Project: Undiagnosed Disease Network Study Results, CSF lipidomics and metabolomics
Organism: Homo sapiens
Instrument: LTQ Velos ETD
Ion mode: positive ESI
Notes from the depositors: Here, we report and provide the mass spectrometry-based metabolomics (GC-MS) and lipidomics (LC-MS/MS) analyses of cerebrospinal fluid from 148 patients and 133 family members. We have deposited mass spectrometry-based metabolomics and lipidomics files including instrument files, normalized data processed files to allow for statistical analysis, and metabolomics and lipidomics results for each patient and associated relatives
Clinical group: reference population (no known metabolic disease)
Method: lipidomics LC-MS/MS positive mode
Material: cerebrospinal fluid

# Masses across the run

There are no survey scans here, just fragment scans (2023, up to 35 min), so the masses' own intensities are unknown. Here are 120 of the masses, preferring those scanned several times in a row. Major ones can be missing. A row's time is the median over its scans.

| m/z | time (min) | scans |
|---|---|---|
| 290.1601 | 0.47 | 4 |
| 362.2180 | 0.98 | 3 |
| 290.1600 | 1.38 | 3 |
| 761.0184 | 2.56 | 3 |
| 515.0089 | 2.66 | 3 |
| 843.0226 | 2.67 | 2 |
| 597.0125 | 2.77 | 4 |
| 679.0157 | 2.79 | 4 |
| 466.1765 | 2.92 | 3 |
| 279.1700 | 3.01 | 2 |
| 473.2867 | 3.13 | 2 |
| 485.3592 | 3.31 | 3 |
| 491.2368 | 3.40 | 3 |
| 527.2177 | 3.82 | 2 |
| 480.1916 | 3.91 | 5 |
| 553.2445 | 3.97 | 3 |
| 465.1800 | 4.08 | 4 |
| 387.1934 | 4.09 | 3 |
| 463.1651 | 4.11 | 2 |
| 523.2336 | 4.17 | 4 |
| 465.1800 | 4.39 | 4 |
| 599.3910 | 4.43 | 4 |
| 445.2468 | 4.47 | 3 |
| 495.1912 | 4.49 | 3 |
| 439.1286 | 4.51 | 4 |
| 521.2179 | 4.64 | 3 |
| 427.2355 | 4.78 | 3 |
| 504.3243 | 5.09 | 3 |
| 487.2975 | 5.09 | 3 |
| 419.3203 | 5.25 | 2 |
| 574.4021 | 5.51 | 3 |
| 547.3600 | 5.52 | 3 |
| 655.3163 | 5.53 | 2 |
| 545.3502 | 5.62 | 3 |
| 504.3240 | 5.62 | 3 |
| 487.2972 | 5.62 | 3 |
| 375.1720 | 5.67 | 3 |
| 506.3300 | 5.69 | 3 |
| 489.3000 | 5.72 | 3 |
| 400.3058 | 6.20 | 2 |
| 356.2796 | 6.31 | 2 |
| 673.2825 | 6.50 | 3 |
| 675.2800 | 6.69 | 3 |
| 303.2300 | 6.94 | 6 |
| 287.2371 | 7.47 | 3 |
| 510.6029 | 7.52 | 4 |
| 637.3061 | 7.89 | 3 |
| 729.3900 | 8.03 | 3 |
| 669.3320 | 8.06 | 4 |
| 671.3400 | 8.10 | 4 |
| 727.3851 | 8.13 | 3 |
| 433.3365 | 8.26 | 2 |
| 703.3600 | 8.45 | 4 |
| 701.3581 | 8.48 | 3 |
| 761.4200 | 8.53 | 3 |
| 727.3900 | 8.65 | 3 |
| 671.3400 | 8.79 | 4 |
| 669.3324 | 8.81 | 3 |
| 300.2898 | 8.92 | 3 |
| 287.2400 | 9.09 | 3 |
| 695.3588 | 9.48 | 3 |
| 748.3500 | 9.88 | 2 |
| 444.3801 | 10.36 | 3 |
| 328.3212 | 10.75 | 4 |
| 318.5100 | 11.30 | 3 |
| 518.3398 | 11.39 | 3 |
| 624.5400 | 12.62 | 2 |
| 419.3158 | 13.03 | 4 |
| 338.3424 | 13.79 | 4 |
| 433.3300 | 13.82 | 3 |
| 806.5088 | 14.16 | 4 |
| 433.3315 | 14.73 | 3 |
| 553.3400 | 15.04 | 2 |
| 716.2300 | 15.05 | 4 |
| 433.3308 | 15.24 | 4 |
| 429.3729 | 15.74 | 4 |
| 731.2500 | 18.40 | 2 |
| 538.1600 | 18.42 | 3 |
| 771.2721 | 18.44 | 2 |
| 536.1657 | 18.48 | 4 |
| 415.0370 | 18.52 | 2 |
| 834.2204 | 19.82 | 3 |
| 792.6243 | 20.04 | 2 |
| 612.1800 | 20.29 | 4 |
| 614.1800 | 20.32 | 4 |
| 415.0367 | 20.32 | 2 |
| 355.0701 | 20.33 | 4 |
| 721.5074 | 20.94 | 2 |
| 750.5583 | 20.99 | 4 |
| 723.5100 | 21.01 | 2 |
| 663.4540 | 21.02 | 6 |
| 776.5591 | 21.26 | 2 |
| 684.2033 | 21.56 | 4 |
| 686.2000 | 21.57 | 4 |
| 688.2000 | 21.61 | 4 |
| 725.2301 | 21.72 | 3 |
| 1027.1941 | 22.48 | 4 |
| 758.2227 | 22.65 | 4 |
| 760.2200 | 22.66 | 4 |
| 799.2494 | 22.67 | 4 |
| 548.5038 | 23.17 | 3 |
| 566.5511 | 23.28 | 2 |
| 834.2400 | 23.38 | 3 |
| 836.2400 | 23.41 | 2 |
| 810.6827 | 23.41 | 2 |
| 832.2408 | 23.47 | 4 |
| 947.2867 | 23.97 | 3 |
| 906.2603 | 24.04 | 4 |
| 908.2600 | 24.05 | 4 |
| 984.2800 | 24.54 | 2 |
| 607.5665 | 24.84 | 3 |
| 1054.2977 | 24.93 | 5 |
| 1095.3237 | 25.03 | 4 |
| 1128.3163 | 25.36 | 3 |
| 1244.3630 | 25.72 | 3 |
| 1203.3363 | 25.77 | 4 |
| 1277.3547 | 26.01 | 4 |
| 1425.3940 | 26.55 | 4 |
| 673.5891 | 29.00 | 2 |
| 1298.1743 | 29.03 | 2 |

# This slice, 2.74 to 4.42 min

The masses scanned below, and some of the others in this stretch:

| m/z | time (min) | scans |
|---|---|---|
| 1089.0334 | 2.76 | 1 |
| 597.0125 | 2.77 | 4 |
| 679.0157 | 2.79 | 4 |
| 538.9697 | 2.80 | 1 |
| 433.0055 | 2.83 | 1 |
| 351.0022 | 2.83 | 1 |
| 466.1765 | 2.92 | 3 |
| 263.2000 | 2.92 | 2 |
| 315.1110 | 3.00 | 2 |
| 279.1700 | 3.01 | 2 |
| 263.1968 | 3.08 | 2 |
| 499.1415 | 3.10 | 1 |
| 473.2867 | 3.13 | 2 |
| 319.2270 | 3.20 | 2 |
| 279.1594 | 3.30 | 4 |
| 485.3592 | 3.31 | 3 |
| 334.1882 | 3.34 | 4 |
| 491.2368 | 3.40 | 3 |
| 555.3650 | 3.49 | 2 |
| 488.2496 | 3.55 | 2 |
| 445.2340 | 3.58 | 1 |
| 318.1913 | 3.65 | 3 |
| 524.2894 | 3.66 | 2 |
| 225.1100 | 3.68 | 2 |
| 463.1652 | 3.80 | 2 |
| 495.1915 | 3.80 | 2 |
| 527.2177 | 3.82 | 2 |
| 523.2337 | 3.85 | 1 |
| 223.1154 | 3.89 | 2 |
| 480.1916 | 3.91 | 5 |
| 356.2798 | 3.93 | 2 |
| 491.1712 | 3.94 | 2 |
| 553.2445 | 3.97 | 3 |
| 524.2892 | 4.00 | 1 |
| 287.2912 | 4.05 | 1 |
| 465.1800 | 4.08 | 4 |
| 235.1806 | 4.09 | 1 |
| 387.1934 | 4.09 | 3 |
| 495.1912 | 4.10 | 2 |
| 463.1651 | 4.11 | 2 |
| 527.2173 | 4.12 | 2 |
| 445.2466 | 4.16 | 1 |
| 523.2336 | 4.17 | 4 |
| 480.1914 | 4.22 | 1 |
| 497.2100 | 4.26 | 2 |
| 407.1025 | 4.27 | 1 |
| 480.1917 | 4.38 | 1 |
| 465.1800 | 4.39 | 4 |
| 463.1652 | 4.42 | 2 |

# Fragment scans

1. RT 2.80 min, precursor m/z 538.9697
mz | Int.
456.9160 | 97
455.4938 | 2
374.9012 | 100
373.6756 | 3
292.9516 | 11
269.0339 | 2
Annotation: Likely inorganic or metal-containing ion. This scan alone may not settle the call.

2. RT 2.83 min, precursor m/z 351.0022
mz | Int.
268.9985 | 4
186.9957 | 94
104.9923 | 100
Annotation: Likely salt cluster ion: C8H12O8Na5+.

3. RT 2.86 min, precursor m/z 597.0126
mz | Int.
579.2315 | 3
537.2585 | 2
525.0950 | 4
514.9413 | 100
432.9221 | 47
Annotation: Likely salt cluster ion: C14H21O14Na8+. This scan alone may not settle the call.

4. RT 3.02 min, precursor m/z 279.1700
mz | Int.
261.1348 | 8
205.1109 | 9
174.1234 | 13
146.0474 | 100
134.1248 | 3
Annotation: Ion C15H23N2O3+, likely [M+H]+ of C15H22N2O3; structure open.
Fragment ions:
m/z 146.0474 C8H6N2O+•

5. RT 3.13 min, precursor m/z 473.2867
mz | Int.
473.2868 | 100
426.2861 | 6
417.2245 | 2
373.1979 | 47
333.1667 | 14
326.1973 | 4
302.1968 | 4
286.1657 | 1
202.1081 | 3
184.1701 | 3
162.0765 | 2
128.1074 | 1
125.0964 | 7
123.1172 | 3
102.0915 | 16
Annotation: Low-mass fragments fit 125.0964 C8H13O+, 123.1172 C9H15+, 102.0915 C5H12NO+. Tentative formulas, best first: C23H41N2O8+ 0.33. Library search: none.

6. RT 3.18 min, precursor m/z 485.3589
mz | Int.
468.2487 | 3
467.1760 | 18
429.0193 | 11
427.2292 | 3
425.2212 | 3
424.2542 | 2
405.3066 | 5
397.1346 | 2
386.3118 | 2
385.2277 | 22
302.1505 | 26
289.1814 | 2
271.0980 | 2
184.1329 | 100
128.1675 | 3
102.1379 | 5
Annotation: Ion C26H49N2O6+, likely [M+H]+ of C26H48N2O6; structure open. This scan alone may not settle the call.
Fragment ions:
m/z 184.1329 C10H18NO2+
Possible structures for C26H48N2O6 [M+H]+ (probability):
CC1(C)CC(OC(=O)CCC(=O)OC2CC(C)(C)N(CCO)C(C)(C)C2)CC(C)(C)N1CCO: 0.44
CCON1C(C)(C)CC(OC(=O)CCC(=O)OC2CC(C)(C)N(OCC)C(C)(C)C2)CC1(C)C: 0.05
not listed: 0.51

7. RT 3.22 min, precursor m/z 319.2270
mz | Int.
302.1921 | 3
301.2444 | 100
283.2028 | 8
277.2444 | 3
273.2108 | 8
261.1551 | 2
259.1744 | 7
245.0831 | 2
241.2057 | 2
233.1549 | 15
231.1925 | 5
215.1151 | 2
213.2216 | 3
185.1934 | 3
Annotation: Best ion formula, uncertain: C20H31O3+. Some main peaks are unassigned, so the spectrum may be mixed.

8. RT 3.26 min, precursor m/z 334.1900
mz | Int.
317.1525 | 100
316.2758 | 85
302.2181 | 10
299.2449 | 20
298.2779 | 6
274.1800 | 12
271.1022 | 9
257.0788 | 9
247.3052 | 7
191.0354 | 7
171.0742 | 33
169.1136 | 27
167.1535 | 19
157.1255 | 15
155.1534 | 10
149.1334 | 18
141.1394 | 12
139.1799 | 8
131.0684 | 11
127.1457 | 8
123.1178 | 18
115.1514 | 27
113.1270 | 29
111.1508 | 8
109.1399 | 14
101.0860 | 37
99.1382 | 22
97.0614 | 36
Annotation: Low-mass fragments fit 149.1334 C11H17+, 141.1394 C8H17N2+. Formula: undetermined. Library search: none.

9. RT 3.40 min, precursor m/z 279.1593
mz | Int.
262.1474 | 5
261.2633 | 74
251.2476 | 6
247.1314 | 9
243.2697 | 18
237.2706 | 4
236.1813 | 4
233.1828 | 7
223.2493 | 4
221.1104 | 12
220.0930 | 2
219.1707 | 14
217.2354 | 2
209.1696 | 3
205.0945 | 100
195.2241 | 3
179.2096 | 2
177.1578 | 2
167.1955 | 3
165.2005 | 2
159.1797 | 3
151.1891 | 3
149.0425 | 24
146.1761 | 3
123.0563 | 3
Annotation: Best ion formula, uncertain: C16H23O4+. This scan alone may not settle the call. Some main peaks are unassigned, so the spectrum may be mixed.

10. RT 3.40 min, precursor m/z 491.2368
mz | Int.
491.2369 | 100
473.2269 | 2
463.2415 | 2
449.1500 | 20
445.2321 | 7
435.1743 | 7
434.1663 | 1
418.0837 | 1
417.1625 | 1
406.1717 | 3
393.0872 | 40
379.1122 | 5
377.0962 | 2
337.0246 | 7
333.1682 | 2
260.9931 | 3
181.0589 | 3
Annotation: Precursor loses CH2O2 to 445.2321, C4H8 to 435.1743. Formula: undetermined. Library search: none.

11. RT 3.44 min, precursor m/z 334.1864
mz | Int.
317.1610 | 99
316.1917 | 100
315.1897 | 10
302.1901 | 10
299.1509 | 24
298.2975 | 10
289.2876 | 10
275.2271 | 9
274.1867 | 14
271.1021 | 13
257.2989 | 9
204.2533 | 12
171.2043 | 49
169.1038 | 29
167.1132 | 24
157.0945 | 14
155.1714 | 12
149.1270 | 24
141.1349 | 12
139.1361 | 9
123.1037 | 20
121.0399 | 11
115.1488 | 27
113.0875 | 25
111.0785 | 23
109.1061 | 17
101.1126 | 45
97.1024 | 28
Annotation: The ion is C15H28NO7+. This scan alone may not settle the call.

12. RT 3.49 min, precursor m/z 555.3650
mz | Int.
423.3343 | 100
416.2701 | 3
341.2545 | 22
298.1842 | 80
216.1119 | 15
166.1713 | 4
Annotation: Best ion formula, uncertain: C29H51N2O8+. This scan alone may not settle the call.

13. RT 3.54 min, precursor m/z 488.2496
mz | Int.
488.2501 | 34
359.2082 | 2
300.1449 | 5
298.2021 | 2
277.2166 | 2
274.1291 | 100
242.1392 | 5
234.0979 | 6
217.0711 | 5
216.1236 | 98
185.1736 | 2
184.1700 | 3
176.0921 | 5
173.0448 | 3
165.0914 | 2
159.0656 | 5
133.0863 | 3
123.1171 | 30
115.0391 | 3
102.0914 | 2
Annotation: Best ion formula, uncertain: C23H38NO10+.
Fragment ions:
m/z 123.1171 C9H15+
m/z 159.0656 C7H11O4+
m/z 176.0921 C7H14NO4+
m/z 216.1236 C10H18NO4+
m/z 217.0711 C9H13O6+
m/z 234.0979 C9H16NO6+
m/z 242.1392 C12H20NO4+
m/z 274.1291 C12H20NO6+
m/z 300.1449 C14H22NO6+
m/z 488.2501 precursor

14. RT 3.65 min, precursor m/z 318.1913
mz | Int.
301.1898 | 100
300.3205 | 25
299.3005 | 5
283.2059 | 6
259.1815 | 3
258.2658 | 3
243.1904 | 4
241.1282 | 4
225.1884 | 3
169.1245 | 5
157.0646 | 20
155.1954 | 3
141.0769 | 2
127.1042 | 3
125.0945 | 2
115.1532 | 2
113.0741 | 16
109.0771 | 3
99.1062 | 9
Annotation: The ion is C15H28NO6+. This scan alone may not settle the call.
Fragment ions:
m/z 157.0646 C11H9O+

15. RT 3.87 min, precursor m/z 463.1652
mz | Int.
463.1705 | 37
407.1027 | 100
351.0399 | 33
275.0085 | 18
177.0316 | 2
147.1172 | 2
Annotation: Precursor loses C4H8 to 407.1027. Tentative formulas, best first: C21H27N4O6S+ 0.27. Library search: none.

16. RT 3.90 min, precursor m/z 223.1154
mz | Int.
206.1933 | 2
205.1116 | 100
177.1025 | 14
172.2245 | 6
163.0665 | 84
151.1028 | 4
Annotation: The ion is C13H19OS+. This scan alone may not settle the call. Some main peaks are unassigned, so the spectrum may be mixed.

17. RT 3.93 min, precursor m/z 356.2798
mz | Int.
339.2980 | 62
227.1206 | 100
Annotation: The ion is C20H38NO4+. This scan alone may not settle the call. Some main peaks are unassigned, so the spectrum may be mixed.

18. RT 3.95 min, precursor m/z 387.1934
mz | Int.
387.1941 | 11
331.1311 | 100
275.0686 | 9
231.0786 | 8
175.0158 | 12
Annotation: Precursor loses C4H8 to 331.1311. Tentative formulas, best first: C19H32O6P+ 0.53; C24H28NaO3+ 0.08. Top candidate: [M+H]+ of C19H31O6P. If C19H32O6P+: fragment formulas: 331.1311 C15H24O6P+, 275.0686 C11H16O6P+, 231.0786 C10H16O4P+, 175.0158 C6H8O4P+. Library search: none.

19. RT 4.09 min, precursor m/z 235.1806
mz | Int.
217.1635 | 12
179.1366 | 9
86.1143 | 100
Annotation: Best ion formula, uncertain: C14H23N2O+. This scan alone may not settle the call. Some main peaks are unassigned, so the spectrum may be mixed.

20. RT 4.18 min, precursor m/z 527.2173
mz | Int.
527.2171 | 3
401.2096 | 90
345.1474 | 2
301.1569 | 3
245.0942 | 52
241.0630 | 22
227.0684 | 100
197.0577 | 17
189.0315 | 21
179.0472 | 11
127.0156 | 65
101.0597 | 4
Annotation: Ion C22H41O10P2+, likely [M+H]+ of C22H40O10P2; structure open.
Fragment ions:
m/z 127.0156 C2H8O4P+
m/z 179.0472 C6H12O4P+
m/z 189.0315 C7H10O4P+
m/z 197.0577 C6H14O5P+
m/z 227.0684 C7H16O6P+
m/z 241.0630 C11H14O4P+
m/z 245.0942 C11H18O4P+
m/z 401.2096 C20H34O6P+
m/z 527.2171 precursor
Possible structures for C22H40O10P2 [M+H]+ (probability):
COP(=O)(OC)OCC(CO)(CO)COP(=O)(OC)Oc1ccc(C(C)(C)C)cc1C(C)(C)C (in silico): 0.14
not listed: 0.86

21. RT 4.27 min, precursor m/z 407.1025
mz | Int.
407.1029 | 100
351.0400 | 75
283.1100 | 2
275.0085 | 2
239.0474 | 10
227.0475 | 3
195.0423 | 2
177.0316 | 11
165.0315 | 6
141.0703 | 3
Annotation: Best ion formula, uncertain: C16H25O8P2+.
Fragment ions:
m/z 141.0703 C11H9+
m/z 165.0315 C5H10O4P+
m/z 177.0316 C6H10O4P+
m/z 239.0474 C11H12O4P+
m/z 351.0400 C12H17O8P2+ (C4H8 lost)
m/z 407.1029 precursor
Possible structures for C16H24O8P2 [M+H]+ (probability):
COP1(=O)OCC2(CO1)COP(=O)(Oc1ccc(C(C)(C)C)cc1)OC2 (in silico): 0.14
not listed: 0.86

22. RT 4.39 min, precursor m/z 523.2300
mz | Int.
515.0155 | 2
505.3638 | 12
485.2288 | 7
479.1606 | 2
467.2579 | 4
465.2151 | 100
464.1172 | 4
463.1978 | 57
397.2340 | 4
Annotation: Tentative formulas, best first: C26H39N2O5S2+ 0.19. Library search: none.

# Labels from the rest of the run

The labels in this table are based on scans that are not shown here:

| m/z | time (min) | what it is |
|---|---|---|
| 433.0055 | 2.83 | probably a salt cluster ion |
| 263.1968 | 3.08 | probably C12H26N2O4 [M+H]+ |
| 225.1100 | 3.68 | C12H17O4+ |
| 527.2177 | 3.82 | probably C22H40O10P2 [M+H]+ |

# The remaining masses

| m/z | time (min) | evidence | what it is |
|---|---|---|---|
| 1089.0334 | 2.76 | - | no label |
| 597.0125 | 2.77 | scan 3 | probably a salt cluster ion |
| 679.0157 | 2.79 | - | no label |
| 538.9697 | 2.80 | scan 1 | probably an inorganic or metal-containing ion |
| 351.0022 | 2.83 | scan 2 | probably a salt cluster ion |
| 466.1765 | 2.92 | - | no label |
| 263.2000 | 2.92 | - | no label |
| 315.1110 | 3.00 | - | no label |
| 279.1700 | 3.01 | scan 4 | probably C15H22N2O3 [M+H]+ |
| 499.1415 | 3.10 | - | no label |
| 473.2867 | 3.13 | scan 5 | no label |
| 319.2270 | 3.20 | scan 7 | tentatively C20H31O3+ (the spectrum may be mixed) |
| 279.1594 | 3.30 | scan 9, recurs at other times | tentatively C16H23O4+ (the spectrum may be mixed) (perhaps background, or a peak's tail) |
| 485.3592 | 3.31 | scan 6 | probably C26H48N2O6 [M+H]+ |
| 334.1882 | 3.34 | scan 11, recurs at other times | probably C15H28NO7+ (perhaps background, or a peak's tail) |
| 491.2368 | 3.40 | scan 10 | no label |
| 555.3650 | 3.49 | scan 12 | tentatively C29H51N2O8+ |
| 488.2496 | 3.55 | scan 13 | tentatively C23H38NO10+ |
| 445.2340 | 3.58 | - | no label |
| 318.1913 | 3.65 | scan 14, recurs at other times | probably C15H28NO6+ (perhaps background, or a peak's tail) |
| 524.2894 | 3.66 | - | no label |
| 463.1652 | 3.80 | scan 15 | no label |
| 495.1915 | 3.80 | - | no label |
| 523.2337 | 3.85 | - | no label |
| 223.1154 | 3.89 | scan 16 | probably C13H19OS+ (the spectrum may be mixed) |
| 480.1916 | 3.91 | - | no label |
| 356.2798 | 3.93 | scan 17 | probably C20H38NO4+ (the spectrum may be mixed) |
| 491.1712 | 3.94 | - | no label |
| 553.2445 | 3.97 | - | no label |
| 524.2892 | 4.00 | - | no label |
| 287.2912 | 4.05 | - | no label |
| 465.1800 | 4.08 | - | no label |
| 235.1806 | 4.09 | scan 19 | tentatively C14H23N2O+ (the spectrum may be mixed) |
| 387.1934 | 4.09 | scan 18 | no label |
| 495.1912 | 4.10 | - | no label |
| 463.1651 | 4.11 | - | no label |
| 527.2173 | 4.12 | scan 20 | probably C22H40O10P2 [M+H]+ |
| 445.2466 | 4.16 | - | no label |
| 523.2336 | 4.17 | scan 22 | no label |
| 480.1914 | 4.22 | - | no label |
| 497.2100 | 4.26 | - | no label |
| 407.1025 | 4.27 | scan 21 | tentatively C16H25O8P2+ |
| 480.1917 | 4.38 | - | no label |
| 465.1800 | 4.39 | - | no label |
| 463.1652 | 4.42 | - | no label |